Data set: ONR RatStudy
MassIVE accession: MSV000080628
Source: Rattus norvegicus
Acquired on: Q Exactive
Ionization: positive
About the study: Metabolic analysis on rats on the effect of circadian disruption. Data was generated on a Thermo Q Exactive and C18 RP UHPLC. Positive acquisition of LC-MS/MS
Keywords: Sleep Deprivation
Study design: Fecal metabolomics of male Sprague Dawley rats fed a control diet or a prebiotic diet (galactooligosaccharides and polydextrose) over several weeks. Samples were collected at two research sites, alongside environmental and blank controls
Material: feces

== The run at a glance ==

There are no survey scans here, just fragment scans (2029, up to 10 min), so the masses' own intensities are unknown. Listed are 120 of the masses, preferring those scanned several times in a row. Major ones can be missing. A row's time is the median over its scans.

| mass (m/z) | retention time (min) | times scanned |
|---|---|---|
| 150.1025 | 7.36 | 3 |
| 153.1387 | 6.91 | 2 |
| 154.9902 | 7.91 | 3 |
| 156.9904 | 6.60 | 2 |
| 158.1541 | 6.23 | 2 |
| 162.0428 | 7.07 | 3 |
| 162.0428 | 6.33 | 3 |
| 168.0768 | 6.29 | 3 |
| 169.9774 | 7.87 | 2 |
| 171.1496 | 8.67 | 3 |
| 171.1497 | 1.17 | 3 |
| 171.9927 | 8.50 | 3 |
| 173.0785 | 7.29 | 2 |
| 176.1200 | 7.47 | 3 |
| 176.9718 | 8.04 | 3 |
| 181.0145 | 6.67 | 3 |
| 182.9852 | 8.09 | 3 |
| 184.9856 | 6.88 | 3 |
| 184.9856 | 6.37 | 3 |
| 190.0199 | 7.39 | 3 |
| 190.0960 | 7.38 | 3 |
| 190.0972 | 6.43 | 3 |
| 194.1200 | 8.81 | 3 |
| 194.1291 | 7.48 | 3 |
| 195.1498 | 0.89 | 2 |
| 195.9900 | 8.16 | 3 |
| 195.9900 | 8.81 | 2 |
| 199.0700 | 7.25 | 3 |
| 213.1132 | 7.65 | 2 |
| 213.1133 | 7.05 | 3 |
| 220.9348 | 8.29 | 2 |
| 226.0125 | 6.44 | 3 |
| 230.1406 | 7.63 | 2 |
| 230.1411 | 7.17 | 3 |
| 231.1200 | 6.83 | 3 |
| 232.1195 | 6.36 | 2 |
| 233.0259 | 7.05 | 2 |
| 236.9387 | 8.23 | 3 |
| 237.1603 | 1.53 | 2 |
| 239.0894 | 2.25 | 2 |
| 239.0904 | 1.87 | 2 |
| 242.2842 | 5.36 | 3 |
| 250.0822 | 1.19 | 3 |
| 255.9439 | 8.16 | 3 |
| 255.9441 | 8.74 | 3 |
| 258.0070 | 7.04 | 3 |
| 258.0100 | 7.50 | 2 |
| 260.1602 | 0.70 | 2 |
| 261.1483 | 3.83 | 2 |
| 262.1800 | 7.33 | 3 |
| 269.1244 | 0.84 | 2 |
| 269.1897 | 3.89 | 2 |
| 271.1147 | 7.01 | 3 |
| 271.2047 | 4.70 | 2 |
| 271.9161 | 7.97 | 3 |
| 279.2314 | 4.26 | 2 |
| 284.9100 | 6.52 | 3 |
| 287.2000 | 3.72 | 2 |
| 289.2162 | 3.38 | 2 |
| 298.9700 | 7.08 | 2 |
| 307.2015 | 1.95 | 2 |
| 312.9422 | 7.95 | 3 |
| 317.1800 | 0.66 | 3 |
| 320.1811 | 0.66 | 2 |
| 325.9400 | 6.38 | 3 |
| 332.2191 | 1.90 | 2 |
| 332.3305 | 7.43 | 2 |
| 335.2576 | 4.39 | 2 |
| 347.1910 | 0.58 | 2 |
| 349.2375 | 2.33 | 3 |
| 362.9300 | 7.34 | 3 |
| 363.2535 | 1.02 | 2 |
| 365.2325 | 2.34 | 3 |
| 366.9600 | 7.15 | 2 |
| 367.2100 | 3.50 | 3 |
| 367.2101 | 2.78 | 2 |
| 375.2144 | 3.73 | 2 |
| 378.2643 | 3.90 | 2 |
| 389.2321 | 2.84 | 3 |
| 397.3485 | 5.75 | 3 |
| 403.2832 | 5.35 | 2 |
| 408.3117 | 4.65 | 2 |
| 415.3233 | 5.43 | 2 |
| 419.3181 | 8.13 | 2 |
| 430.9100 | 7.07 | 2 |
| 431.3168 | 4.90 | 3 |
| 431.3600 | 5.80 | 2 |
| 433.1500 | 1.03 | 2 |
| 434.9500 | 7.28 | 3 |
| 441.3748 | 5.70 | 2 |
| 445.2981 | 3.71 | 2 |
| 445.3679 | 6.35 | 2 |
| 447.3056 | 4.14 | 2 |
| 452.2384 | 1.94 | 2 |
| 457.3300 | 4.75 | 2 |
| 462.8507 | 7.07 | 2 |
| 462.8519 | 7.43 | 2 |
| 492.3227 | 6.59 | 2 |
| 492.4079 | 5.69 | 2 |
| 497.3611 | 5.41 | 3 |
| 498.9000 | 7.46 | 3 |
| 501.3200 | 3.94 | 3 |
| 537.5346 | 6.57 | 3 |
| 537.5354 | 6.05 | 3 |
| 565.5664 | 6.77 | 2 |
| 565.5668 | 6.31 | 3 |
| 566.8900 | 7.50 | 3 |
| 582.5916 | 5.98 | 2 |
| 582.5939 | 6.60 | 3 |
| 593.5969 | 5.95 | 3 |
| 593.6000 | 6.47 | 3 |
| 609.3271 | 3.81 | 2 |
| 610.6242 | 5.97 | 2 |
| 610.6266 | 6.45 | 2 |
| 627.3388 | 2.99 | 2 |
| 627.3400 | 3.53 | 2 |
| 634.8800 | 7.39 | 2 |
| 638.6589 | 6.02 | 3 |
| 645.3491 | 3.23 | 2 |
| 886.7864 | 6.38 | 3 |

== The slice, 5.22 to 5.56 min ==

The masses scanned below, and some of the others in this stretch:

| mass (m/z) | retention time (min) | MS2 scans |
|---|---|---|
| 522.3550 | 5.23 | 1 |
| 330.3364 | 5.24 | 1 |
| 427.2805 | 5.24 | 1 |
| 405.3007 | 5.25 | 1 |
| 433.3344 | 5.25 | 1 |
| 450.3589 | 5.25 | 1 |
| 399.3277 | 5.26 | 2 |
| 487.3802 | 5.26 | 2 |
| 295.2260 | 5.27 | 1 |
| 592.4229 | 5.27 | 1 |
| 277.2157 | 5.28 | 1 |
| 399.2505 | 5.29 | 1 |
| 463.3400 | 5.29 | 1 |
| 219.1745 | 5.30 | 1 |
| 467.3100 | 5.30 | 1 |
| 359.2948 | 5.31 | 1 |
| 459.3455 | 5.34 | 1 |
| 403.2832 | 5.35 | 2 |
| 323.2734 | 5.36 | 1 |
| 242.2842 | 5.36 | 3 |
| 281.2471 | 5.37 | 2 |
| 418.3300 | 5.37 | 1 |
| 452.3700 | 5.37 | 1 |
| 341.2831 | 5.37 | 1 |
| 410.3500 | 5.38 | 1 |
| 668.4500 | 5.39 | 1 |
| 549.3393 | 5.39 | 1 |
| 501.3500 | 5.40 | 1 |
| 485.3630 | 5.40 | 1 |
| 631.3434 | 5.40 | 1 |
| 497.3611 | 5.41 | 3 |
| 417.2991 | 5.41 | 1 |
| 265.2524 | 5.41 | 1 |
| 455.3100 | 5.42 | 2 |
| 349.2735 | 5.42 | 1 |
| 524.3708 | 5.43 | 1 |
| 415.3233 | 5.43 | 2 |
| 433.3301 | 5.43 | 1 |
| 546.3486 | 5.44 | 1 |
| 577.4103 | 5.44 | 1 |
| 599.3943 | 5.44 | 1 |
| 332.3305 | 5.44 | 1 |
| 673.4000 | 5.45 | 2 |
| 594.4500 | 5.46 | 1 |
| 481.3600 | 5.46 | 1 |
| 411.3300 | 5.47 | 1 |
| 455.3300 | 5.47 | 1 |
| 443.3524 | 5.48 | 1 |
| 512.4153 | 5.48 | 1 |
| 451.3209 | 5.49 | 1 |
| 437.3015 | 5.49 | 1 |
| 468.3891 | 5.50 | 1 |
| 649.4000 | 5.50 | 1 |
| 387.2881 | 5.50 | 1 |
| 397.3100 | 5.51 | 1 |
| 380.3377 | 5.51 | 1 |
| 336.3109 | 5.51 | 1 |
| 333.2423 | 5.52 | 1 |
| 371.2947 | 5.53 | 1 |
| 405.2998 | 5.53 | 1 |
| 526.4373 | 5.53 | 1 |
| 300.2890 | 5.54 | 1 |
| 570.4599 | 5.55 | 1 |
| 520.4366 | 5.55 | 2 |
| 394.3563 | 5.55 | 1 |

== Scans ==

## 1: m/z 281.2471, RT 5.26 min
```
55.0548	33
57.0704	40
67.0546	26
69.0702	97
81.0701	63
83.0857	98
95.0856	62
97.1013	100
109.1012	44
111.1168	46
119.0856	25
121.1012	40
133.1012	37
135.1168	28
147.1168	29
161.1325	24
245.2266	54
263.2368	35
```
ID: Composition C18H33O2+; not identified further. Estimated probability 1.00. Class: Fatty Acyls.
Annotated peaks: m/z 263.2368 C18H31O+ (H2O lost); m/z 245.2266 C18H29+ (2 H2O lost); m/z 147.1168 C11H15+; m/z 135.1168 C10H15+; m/z 133.1012 C10H13+; m/z 121.1012 C9H13+; m/z 119.0856 C9H11+; m/z 111.1168 C8H15+; m/z 109.1012 C8H13+; m/z 97.1013 C7H13+; m/z 95.0856 C7H11+; m/z 83.0857 C6H11+; m/z 81.0701 C6H9+; m/z 69.0702 C5H9+; m/z 67.0546 C5H7+; m/z 57.0704 C4H9+; m/z 55.0548 C4H7+

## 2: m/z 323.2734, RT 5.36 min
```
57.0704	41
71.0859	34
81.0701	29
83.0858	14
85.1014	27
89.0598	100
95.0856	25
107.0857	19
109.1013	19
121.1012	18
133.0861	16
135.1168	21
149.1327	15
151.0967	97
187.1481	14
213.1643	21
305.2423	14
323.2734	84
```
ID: Best ion formula, uncertain: C24H35+. Another ion of the same compound would help confirm this. Estimated probability 0.88.
Annotated peaks: m/z 323.2734 precursor; m/z 213.1643 C16H21+; m/z 187.1481 C14H19+; m/z 149.1327 C11H17+; m/z 135.1168 C10H15+; m/z 121.1012 C9H13+; m/z 109.1013 C8H13+; m/z 107.0857 C8H11+; m/z 95.0856 C7H11+; m/z 85.1014 C6H13+; m/z 83.0858 C6H11+; m/z 81.0701 C6H9+; m/z 71.0859 C5H11+; m/z 57.0704 C4H9+

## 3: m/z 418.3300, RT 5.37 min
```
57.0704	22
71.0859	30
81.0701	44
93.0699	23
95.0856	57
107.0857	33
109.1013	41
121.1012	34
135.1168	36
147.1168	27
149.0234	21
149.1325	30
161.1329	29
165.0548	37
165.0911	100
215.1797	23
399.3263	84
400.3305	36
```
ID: Composition C26H44NO3+; not identified further. Estimated probability 0.95. Class: Steroids and steroid derivatives. This scan alone may not settle the call.
Annotated peaks: m/z 215.1797 C16H23+; m/z 165.0911 C10H13O2+; m/z 165.0548 C9H9O3+; m/z 161.1329 C12H17+; m/z 149.1325 C11H17+; m/z 149.0234 C8H5O3+; m/z 147.1168 C11H15+; m/z 135.1168 C10H15+; m/z 121.1012 C9H13+; m/z 109.1013 C8H13+; m/z 107.0857 C8H11+; m/z 95.0856 C7H11+; m/z 93.0699 C7H9+; m/z 81.0701 C6H9+; m/z 71.0859 C5H11+; m/z 57.0704 C4H9+

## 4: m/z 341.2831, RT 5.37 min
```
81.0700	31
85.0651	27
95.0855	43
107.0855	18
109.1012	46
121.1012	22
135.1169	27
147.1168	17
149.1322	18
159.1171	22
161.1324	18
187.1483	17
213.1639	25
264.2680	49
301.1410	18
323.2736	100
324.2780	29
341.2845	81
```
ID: Composition C24H37O+; not identified further. Estimated probability 0.91. Class: Steroids and steroid derivatives. This scan alone may not settle the call.
Annotated peaks: m/z 341.2845 precursor; m/z 323.2736 C24H35+ (H2O lost); m/z 213.1639 C16H21+; m/z 187.1483 C14H19+; m/z 161.1324 C12H17+; m/z 159.1171 C12H15+; m/z 149.1322 C11H17+; m/z 147.1168 C11H15+; m/z 135.1169 C10H15+; m/z 121.1012 C9H13+; m/z 109.1012 C8H13+; m/z 107.0855 C8H11+; m/z 95.0855 C7H11+; m/z 85.0651 C5H9O+; m/z 81.0700 C6H9+

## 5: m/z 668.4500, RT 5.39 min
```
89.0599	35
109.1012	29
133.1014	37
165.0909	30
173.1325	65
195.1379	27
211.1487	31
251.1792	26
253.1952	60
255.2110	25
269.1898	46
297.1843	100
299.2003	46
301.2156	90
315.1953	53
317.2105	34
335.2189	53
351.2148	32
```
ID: C40H62NO7+; most likely C40H58O7 as [M+NH4]+. No structure assigned. This scan alone may not settle the call. Estimated probability 0.77.
Annotated peaks: m/z 351.2148 C20H31O5+; m/z 317.2105 C20H29O3+; m/z 315.1953 C20H27O3+; m/z 301.2156 C20H29O2+; m/z 299.2003 C20H27O2+; m/z 297.1843 C20H25O2+; m/z 269.1898 C19H25O+; m/z 255.2110 C19H27+; m/z 253.1952 C19H25+; m/z 251.1792 C19H23+; m/z 211.1487 C16H19+; m/z 195.1379 C12H19O2+; m/z 173.1325 C13H17+; m/z 165.0909 C10H13O2+; m/z 133.1014 C10H13+; m/z 109.1012 C8H13+

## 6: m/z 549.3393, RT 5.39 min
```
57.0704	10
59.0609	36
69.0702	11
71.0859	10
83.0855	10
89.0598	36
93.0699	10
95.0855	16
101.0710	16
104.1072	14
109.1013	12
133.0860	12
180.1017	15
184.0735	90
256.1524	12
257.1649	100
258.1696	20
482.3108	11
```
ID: By mass alone: 109.1013 C8H13+, 104.1072 C5H14NO+, 101.0710 C4H9N2O+, 95.0855 C7H11+, 93.0699 C7H9+, 89.0598 C4H9O2+, 83.0855 C6H11+, 71.0859 C5H11+, 69.0702 C5H9+, 59.0609 C2H7N2+, 57.0704 C4H9+. Commonly read as 89.0598 (polyethylene glycol unit), though other structures fit.

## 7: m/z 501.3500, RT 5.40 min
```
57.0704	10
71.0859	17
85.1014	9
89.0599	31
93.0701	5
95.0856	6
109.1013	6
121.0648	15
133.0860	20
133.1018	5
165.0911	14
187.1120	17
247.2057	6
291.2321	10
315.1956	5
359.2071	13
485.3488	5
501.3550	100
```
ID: By mass alone: 133.1018 C10H13+, 109.1013 C8H13+, 95.0856 C7H11+, 93.0701 C7H9+, 89.0599 C4H9O2+, 85.1014 C6H13+, 71.0859 C5H11+, 57.0704 C4H9+. Commonly read as 89.0599 (polyethylene glycol unit), though other structures fit.

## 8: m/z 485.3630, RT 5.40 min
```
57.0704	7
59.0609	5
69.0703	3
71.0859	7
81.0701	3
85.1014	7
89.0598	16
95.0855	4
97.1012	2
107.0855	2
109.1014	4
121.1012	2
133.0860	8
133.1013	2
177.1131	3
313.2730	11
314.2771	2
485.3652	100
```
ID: Best ion formula, uncertain: C31H49O4+. This scan alone may not settle the call. Estimated probability 0.79.
Annotated peaks: m/z 485.3652 precursor; m/z 313.2730 C19H37O3+; m/z 133.1013 C10H13+; m/z 121.1012 C9H13+; m/z 109.1014 C8H13+; m/z 107.0855 C8H11+; m/z 97.1012 C7H13+; m/z 95.0855 C7H11+; m/z 85.1014 C6H13+; m/z 81.0701 C6H9+; m/z 71.0859 C5H11+; m/z 69.0703 C5H9+; m/z 57.0704 C4H9+

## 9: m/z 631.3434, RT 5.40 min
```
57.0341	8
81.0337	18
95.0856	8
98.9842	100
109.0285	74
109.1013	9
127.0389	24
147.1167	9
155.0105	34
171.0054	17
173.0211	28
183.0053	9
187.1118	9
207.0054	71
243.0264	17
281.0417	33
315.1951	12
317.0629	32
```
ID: Formula candidates: C28H56O13P+ 0.26; C33H52NaO10+ 0.11. By mass alone: 147.1167 C11H15+, 109.1013 C8H13+, 95.0856 C7H11+, 57.0341 C3H5O+.

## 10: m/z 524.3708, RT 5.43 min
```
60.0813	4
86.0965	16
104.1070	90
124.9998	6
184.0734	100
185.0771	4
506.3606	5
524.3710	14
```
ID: lysophosphatidylcholine; LPC 18:0; C26H54NO7P; [M+H]+.
Annotated peaks: m/z 524.3710 precursor; m/z 506.3606 C26H53NO6P+ (H2O lost); m/z 184.0734 C5H15NO4P+; m/z 124.9998 C2H6O4P+; m/z 104.1070 C5H14NO+; m/z 86.0965 C5H12N+; m/z 60.0813 C3H10N+

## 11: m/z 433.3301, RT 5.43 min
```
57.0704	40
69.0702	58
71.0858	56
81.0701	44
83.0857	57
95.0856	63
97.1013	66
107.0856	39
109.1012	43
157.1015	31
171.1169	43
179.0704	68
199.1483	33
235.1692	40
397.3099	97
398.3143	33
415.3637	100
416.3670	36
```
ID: Composition C27H45O4+; not identified further. This scan alone may not settle the call. Estimated probability 0.97.
Annotated peaks: m/z 397.3099 C27H41O2+ (2 H2O lost); m/z 235.1692 C15H23O2+; m/z 199.1483 C15H19+; m/z 179.0704 C10H11O3+; m/z 171.1169 C13H15+; m/z 157.1015 C12H13+; m/z 109.1012 C8H13+; m/z 107.0856 C8H11+; m/z 97.1013 C7H13+; m/z 95.0856 C7H11+; m/z 83.0857 C6H11+; m/z 81.0701 C6H9+; m/z 71.0858 C5H11+; m/z 69.0702 C5H9+; m/z 57.0704 C4H9+

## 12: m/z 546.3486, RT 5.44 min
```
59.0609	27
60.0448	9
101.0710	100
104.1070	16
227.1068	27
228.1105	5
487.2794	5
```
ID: Elutes with scan 10, and the two masses fit one molecule, C26H54NO7P, as [M+H]+ there and [M+Na]+ here. So this ion is probably C26H54NNaO7P+.

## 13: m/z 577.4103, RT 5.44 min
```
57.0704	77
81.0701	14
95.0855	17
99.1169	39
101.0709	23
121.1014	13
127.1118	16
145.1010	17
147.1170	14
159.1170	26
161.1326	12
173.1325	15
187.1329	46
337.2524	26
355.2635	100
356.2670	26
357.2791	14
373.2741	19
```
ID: Best ion formula, uncertain: C34H57O7+. Estimated probability 0.56.
Annotated peaks: m/z 373.2741 C24H37O3+; m/z 357.2791 C24H37O2+; m/z 355.2635 C24H35O2+; m/z 187.1329 C10H19O3+; m/z 173.1325 C13H17+; m/z 161.1326 C12H17+; m/z 159.1170 C12H15+; m/z 147.1170 C11H15+; m/z 145.1010 C11H13+; m/z 127.1118 C8H15O+; m/z 121.1014 C9H13+; m/z 99.1169 C7H15+; m/z 95.0855 C7H11+; m/z 81.0701 C6H9+; m/z 57.0704 C4H9+

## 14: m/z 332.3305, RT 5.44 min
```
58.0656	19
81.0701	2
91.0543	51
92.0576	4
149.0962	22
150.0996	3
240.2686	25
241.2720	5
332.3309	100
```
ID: Likely Benzyl-dimethyl-tetradecylammonium, CCCCCCCCCCCCCC[N+](C)(C)Cc1ccccc1 or a close isomer (C23H42N, [M]+). Estimated probability 0.77. Class: Benzene and substituted derivatives.
Annotated peaks: m/z 332.3309 precursor; m/z 240.2686 C16H34N+ (C7H8 lost); m/z 91.0543 C7H7+; m/z 81.0701 C6H9+; m/z 58.0656 C3H8N+

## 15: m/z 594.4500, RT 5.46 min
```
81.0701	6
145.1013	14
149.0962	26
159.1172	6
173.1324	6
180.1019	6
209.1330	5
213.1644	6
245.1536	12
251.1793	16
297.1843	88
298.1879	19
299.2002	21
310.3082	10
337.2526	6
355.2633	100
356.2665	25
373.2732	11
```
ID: By mass alone: 173.1324 C13H17+, 159.1172 C12H15+, 145.1013 C11H13+, 81.0701 C6H9+.

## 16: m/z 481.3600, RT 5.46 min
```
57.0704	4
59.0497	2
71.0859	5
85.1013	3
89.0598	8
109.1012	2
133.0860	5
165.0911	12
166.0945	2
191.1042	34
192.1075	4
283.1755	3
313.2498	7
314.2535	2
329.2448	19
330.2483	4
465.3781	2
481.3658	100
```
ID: By mass alone: 89.0598 C4H9O2+, 85.1013 C6H13+, 71.0859 C5H11+, 59.0497 C3H7O+, 57.0704 C4H9+. Commonly read as 89.0598 (polyethylene glycol unit), though other structures fit.

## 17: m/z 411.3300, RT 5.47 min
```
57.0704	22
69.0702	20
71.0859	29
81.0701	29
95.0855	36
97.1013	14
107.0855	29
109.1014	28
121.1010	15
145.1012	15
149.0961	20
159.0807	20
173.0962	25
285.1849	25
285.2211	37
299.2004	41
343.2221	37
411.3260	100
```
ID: By mass alone: 145.1012 C11H13+, 121.1010 C9H13+, 109.1014 C8H13+, 107.0855 C8H11+, 97.1013 C7H13+, 95.0855 C7H11+, 81.0701 C6H9+, 71.0859 C5H11+, 69.0702 C5H9+, 57.0704 C4H9+.

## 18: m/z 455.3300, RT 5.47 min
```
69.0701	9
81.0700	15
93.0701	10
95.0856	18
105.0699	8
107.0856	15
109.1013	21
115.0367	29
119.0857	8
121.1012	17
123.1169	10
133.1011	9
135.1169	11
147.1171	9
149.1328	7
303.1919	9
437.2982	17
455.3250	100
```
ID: By mass alone: 149.1328 C11H17+, 147.1171 C11H15+, 135.1169 C10H15+, 133.1011 C10H13+, 123.1169 C9H15+, 121.1012 C9H13+, 119.0857 C9H11+, 109.1013 C8H13+, 107.0856 C8H11+, 105.0699 C8H9+, 95.0856 C7H11+, 93.0701 C7H9+, 81.0700 C6H9+, 69.0701 C5H9+.

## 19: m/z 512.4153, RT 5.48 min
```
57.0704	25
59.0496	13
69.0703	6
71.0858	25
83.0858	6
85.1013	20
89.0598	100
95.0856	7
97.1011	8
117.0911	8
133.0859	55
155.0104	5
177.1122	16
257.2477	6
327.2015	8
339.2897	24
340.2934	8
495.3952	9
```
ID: [M+NH4]+ of C26H54O8; a weak lead is Dodecylheptaglycol, CCCCCCCCCCCCOCCOCCOCCOCCOCCOCCOCCO or something close to it. Estimated probability 0.51.
Annotated peaks: m/z 327.2015 C14H31O8+; m/z 257.2477 C16H33O2+; m/z 177.1122 C8H17O4+; m/z 133.0859 C6H13O3+; m/z 117.0911 C6H13O2+; m/z 97.1011 C7H13+; m/z 95.0856 C7H11+; m/z 89.0598 C4H9O2+; m/z 85.1013 C6H13+; m/z 83.0858 C6H11+; m/z 71.0858 C5H11+; m/z 69.0703 C5H9+; m/z 59.0496 C3H7O+; m/z 57.0704 C4H9+

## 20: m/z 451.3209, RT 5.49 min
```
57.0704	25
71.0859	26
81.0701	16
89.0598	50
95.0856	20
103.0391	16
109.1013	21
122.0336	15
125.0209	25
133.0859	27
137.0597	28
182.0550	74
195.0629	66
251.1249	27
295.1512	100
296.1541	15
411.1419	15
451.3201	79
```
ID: Composition C30H43O3+; not identified further. This scan alone may not settle the call.

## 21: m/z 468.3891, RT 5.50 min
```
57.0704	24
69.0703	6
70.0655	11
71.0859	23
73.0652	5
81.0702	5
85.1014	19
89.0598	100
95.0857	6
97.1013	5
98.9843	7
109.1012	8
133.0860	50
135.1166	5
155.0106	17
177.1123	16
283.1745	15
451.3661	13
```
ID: [M+NH4]+ of C24H50O7; a weak lead is Hexaethylene glycol monododecyl ether, CCCCCCCCCCCCOCCOCCOCCOCCOCCOCCO or something close to it. Estimated probability 0.54. Class: Organooxygen compounds.
Annotated peaks: m/z 451.3661 C24H51O7+ (NH3 lost); m/z 283.1745 C12H27O7+; m/z 135.1166 C10H15+; m/z 109.1012 C8H13+; m/z 97.1013 C7H13+; m/z 95.0857 C7H11+; m/z 85.1014 C6H13+; m/z 81.0702 C6H9+; m/z 73.0652 C4H9O+; m/z 71.0859 C5H11+; m/z 69.0703 C5H9+; m/z 57.0704 C4H9+

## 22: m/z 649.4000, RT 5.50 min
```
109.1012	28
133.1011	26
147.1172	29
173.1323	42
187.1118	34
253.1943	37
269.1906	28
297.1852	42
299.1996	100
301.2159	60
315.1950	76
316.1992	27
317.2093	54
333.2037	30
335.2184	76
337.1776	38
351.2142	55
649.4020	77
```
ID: By mass alone: 173.1323 C13H17+, 147.1172 C11H15+, 133.1011 C10H13+, 109.1012 C8H13+.

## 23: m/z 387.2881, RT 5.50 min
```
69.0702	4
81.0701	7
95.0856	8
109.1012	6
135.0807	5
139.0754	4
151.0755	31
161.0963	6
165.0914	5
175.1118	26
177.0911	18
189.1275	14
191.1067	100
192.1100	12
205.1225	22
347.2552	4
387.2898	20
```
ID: Best ion formula, uncertain: C25H39O3+. Estimated probability 0.89.
Annotated peaks: m/z 387.2898 precursor; m/z 205.1225 C13H17O2+; m/z 191.1067 C12H15O2+; m/z 189.1275 C13H17O+; m/z 177.0911 C11H13O2+; m/z 175.1118 C12H15O+; m/z 165.0914 C10H13O2+; m/z 161.0963 C11H13O+; m/z 151.0755 C9H11O2+; m/z 139.0754 C8H11O2+; m/z 135.0807 C9H11O+; m/z 109.1012 C8H13+; m/z 95.0856 C7H11+; m/z 81.0701 C6H9+; m/z 69.0702 C5H9+
Candidates, with the chance of each: 25% 11'-Carboxy-gamma-chromanol, Cc1c(O)cc2c(c1C)OC(C)(CCCC(C)CCCC(C)CCC(=O)O)CC2 as [M+H-H2O]+; 6% CC(=O)C(C)CCCC(C)=CCCC1(C)CCc2c(C)c(O)c(C)c(C)c2O1 as [M+H]+; 69% other

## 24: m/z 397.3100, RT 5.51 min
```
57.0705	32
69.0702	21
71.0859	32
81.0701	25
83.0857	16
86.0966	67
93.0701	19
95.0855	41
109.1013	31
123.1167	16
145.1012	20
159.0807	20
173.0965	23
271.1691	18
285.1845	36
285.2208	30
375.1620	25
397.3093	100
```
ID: By mass alone: 145.1012 C11H13+, 123.1167 C9H15+, 109.1013 C8H13+, 95.0855 C7H11+, 93.0701 C7H9+, 86.0966 C5H12N+, 83.0857 C6H11+, 81.0701 C6H9+, 71.0859 C5H11+, 69.0702 C5H9+, 57.0705 C4H9+. Commonly read as 86.0966 (leucine or isoleucine immonium), though other structures fit.

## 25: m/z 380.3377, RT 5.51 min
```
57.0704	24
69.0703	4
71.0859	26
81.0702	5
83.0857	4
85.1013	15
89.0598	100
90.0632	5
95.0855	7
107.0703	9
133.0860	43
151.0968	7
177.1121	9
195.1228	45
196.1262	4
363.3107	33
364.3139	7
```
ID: Likely 3,6,9,12-Tetraoxatetracosan-1-ol, CCCCCCCCCCCCOCCOCCOCCOCCO or a close isomer (C20H42O5, [M+NH4]+). Estimated probability 0.79. Class: Organooxygen compounds.
Annotated peaks: m/z 363.3107 C20H43O5+ (NH3 lost); m/z 195.1228 C8H19O5+; m/z 151.0968 C6H15O4+; m/z 107.0703 C4H11O3+; m/z 95.0855 C7H11+; m/z 85.1013 C6H13+; m/z 83.0857 C6H11+; m/z 81.0702 C6H9+; m/z 71.0859 C5H11+; m/z 69.0703 C5H9+; m/z 57.0704 C4H9+

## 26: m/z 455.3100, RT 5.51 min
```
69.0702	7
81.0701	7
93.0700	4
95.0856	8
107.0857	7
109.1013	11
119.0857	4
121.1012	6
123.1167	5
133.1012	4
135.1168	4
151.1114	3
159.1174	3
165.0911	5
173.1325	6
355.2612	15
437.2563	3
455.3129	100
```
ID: Best ion formula, uncertain: C27H44NaO4+. Another ion of the same compound would help confirm this. Estimated probability 0.54.
Annotated peaks: m/z 455.3129 precursor; m/z 173.1325 C13H17+; m/z 165.0911 C10H13O2+; m/z 159.1174 C12H15+; m/z 151.1114 C10H15O+; m/z 135.1168 C10H15+; m/z 133.1012 C10H13+; m/z 123.1167 C9H15+; m/z 121.1012 C9H13+; m/z 119.0857 C9H11+; m/z 109.1013 C8H13+; m/z 107.0857 C8H11+; m/z 95.0856 C7H11+; m/z 93.0700 C7H9+; m/z 81.0701 C6H9+; m/z 69.0702 C5H9+

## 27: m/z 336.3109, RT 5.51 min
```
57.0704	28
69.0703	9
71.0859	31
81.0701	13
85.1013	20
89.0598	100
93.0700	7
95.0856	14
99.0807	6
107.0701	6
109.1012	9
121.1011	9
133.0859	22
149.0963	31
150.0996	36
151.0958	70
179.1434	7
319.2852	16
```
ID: Likely Triethylene Glycol Monododecyl Ether, CCCCCCCCCCCCOCCOCCOCCO or a close isomer (C18H38O4, [M+NH4]+). Estimated probability 0.75. Class: Organooxygen compounds.
Annotated peaks: m/z 319.2852 C18H39O4+ (NH3 lost); m/z 179.1434 C12H19O+; m/z 151.0958 C6H15O4+; m/z 121.1011 C9H13+; m/z 109.1012 C8H13+; m/z 107.0701 C4H11O3+; m/z 99.0807 C6H11O+; m/z 95.0856 C7H11+; m/z 93.0700 C7H9+; m/z 85.1013 C6H13+; m/z 81.0701 C6H9+; m/z 71.0859 C5H11+; m/z 69.0703 C5H9+; m/z 57.0704 C4H9+

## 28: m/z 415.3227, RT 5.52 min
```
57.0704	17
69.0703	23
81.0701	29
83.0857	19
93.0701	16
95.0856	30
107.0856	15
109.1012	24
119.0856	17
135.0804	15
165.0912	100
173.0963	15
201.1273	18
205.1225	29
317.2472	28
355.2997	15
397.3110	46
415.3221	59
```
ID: Composition C27H43O3+; not identified further. This scan alone may not settle the call. Estimated probability 0.97.
Annotated peaks: m/z 415.3221 precursor; m/z 397.3110 C27H41O2+ (H2O lost); m/z 355.2997 C25H39O+ (C2H4O2 lost); m/z 317.2472 C21H33O2+ (C6H10O lost); m/z 205.1225 C13H17O2+; m/z 201.1273 C14H17O+; m/z 173.0963 C12H13O+; m/z 165.0912 C10H13O2+; m/z 135.0804 C9H11O+; m/z 119.0856 C9H11+; m/z 109.1012 C8H13+; m/z 107.0856 C8H11+; m/z 95.0856 C7H11+; m/z 93.0701 C7H9+; m/z 83.0857 C6H11+; m/z 81.0701 C6H9+; m/z 69.0703 C5H9+; m/z 57.0704 C4H9+

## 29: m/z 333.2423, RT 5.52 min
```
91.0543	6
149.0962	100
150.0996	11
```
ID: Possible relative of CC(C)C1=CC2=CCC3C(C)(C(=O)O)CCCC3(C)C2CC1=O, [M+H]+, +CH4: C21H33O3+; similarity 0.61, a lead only. Formula candidates: C21H33O3+ 0.69. Under C21H33O3+: peaks explained: 149.0962 C10H13O+, 91.0543 C7H7+.

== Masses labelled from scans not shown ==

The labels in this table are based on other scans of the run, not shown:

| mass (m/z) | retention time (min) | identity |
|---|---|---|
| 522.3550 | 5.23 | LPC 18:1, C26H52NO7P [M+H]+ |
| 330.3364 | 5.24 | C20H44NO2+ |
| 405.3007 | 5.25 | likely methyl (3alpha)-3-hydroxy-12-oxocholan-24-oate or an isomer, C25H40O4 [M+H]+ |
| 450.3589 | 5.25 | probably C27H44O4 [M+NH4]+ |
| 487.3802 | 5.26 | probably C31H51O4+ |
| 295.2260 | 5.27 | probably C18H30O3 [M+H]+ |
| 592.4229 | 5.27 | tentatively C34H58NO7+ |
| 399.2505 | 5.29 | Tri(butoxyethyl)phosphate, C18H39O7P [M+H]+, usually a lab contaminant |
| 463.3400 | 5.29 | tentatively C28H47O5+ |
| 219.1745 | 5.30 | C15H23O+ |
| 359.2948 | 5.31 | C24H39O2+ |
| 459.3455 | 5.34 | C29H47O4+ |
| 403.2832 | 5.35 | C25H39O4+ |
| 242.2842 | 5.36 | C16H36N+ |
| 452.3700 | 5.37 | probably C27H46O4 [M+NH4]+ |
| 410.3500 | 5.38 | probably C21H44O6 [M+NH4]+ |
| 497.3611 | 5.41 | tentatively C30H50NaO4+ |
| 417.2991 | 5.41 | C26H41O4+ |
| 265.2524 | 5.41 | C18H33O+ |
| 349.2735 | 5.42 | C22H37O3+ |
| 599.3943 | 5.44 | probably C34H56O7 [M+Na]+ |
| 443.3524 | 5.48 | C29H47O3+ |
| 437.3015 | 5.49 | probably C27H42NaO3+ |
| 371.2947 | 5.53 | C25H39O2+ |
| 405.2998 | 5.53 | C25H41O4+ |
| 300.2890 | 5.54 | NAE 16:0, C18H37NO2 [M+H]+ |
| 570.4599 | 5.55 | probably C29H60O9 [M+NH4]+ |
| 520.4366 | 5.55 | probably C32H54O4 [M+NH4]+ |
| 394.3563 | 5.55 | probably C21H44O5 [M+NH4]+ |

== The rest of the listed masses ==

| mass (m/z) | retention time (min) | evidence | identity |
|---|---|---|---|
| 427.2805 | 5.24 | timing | probably [M+Na]+ of the molecule that gives 405.3007 (C25H40O4) |
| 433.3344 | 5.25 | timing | probably [M+H]+ of the molecule that gives 450.3589 (C27H44O4) |
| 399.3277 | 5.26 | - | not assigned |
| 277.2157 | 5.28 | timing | probably [M+H-H2O]+ of the molecule that gives 295.2260 (C18H30O3) |
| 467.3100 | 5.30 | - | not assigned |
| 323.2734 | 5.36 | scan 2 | tentatively C24H35+ |
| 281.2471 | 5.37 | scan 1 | C18H33O2+ |
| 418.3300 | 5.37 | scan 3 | probably C26H44NO3+ |
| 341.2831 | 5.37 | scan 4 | probably C24H37O+ |
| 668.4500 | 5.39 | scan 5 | probably C40H58O7 [M+NH4]+ |
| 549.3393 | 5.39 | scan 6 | not assigned |
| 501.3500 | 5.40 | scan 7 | not assigned |
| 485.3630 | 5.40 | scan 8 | tentatively C31H49O4+ |
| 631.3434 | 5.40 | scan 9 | not assigned |
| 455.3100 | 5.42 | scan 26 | tentatively C27H44NaO4+ |
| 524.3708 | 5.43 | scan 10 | LPC 18:0, C26H54NO7P [M+H]+ |
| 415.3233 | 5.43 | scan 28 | probably C27H43O3+ |
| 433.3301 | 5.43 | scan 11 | probably C27H45O4+ |
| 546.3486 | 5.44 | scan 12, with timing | probably [M+Na]+ of the molecule that gives 524.3708 (LPC 18:0) |
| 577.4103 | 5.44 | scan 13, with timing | probably [M+H]+ of the molecule that gives 599.3943 (C34H56O7) |
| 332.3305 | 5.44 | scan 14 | likely Benzyl-dimethyl-tetradecylammonium or an isomer, C23H42N [M]+, usually a lab contaminant |
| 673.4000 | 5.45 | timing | probably [M+Na]+ of the molecule that gives 668.4500 (C40H58O7) |
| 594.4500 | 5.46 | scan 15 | not assigned |
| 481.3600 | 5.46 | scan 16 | not assigned |
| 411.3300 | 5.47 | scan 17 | not assigned |
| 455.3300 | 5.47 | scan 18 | not assigned |
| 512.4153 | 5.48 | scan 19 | tentatively Dodecylheptaglycol or an isomer, C26H54O8 [M+NH4]+, usually a lab contaminant |
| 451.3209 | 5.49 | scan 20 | probably C30H43O3+ |
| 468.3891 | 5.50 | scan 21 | tentatively Hexaethylene glycol monododecyl ether or an isomer, C24H50O7 [M+NH4]+, usually a lab contaminant |
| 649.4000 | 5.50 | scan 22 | not assigned |
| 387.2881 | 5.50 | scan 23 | tentatively C25H39O3+ |
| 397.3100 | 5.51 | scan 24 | not assigned |
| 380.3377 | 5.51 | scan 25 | likely 3,6,9,12-Tetraoxatetracosan-1-ol or an isomer, C20H42O5 [M+NH4]+, usually a lab contaminant |
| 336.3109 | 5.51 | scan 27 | likely Triethylene Glycol Monododecyl Ether or an isomer, C18H38O4 [M+NH4]+, usually a lab contaminant |
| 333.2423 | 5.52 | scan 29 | not assigned |
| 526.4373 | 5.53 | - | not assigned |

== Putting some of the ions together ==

- At 5.25 min, 2 masses probably come from one molecule, likely methyl (3alpha)-3-hydroxy-12-oxocholan-24-oate or an isomer (C25H40O4): 405.3007 [M+H]+ and 427.2805 [M+Na]+.
- At 5.25 min, 2 masses probably come from one molecule, C27H44O4: 450.3589 [M+NH4]+ and 433.3344 [M+H]+.
- At 5.27 min, 2 masses probably come from one molecule, C18H30O3: 295.2260 [M+H]+ and 277.2157 [M+H-H2O]+.
- At 5.39 min, 2 masses probably come from one molecule, C40H58O7: 668.4500 [M+NH4]+ and 673.4000 [M+Na]+.
- At 5.43 min, 2 masses probably come from one molecule, LPC 18:0 (C26H54NO7P): 524.3708 [M+H]+ and 546.3486 [M+Na]+.
- At 5.44 min, 2 masses probably come from one molecule, C34H56O7: 599.3943 [M+Na]+ and 577.4103 [M+H]+.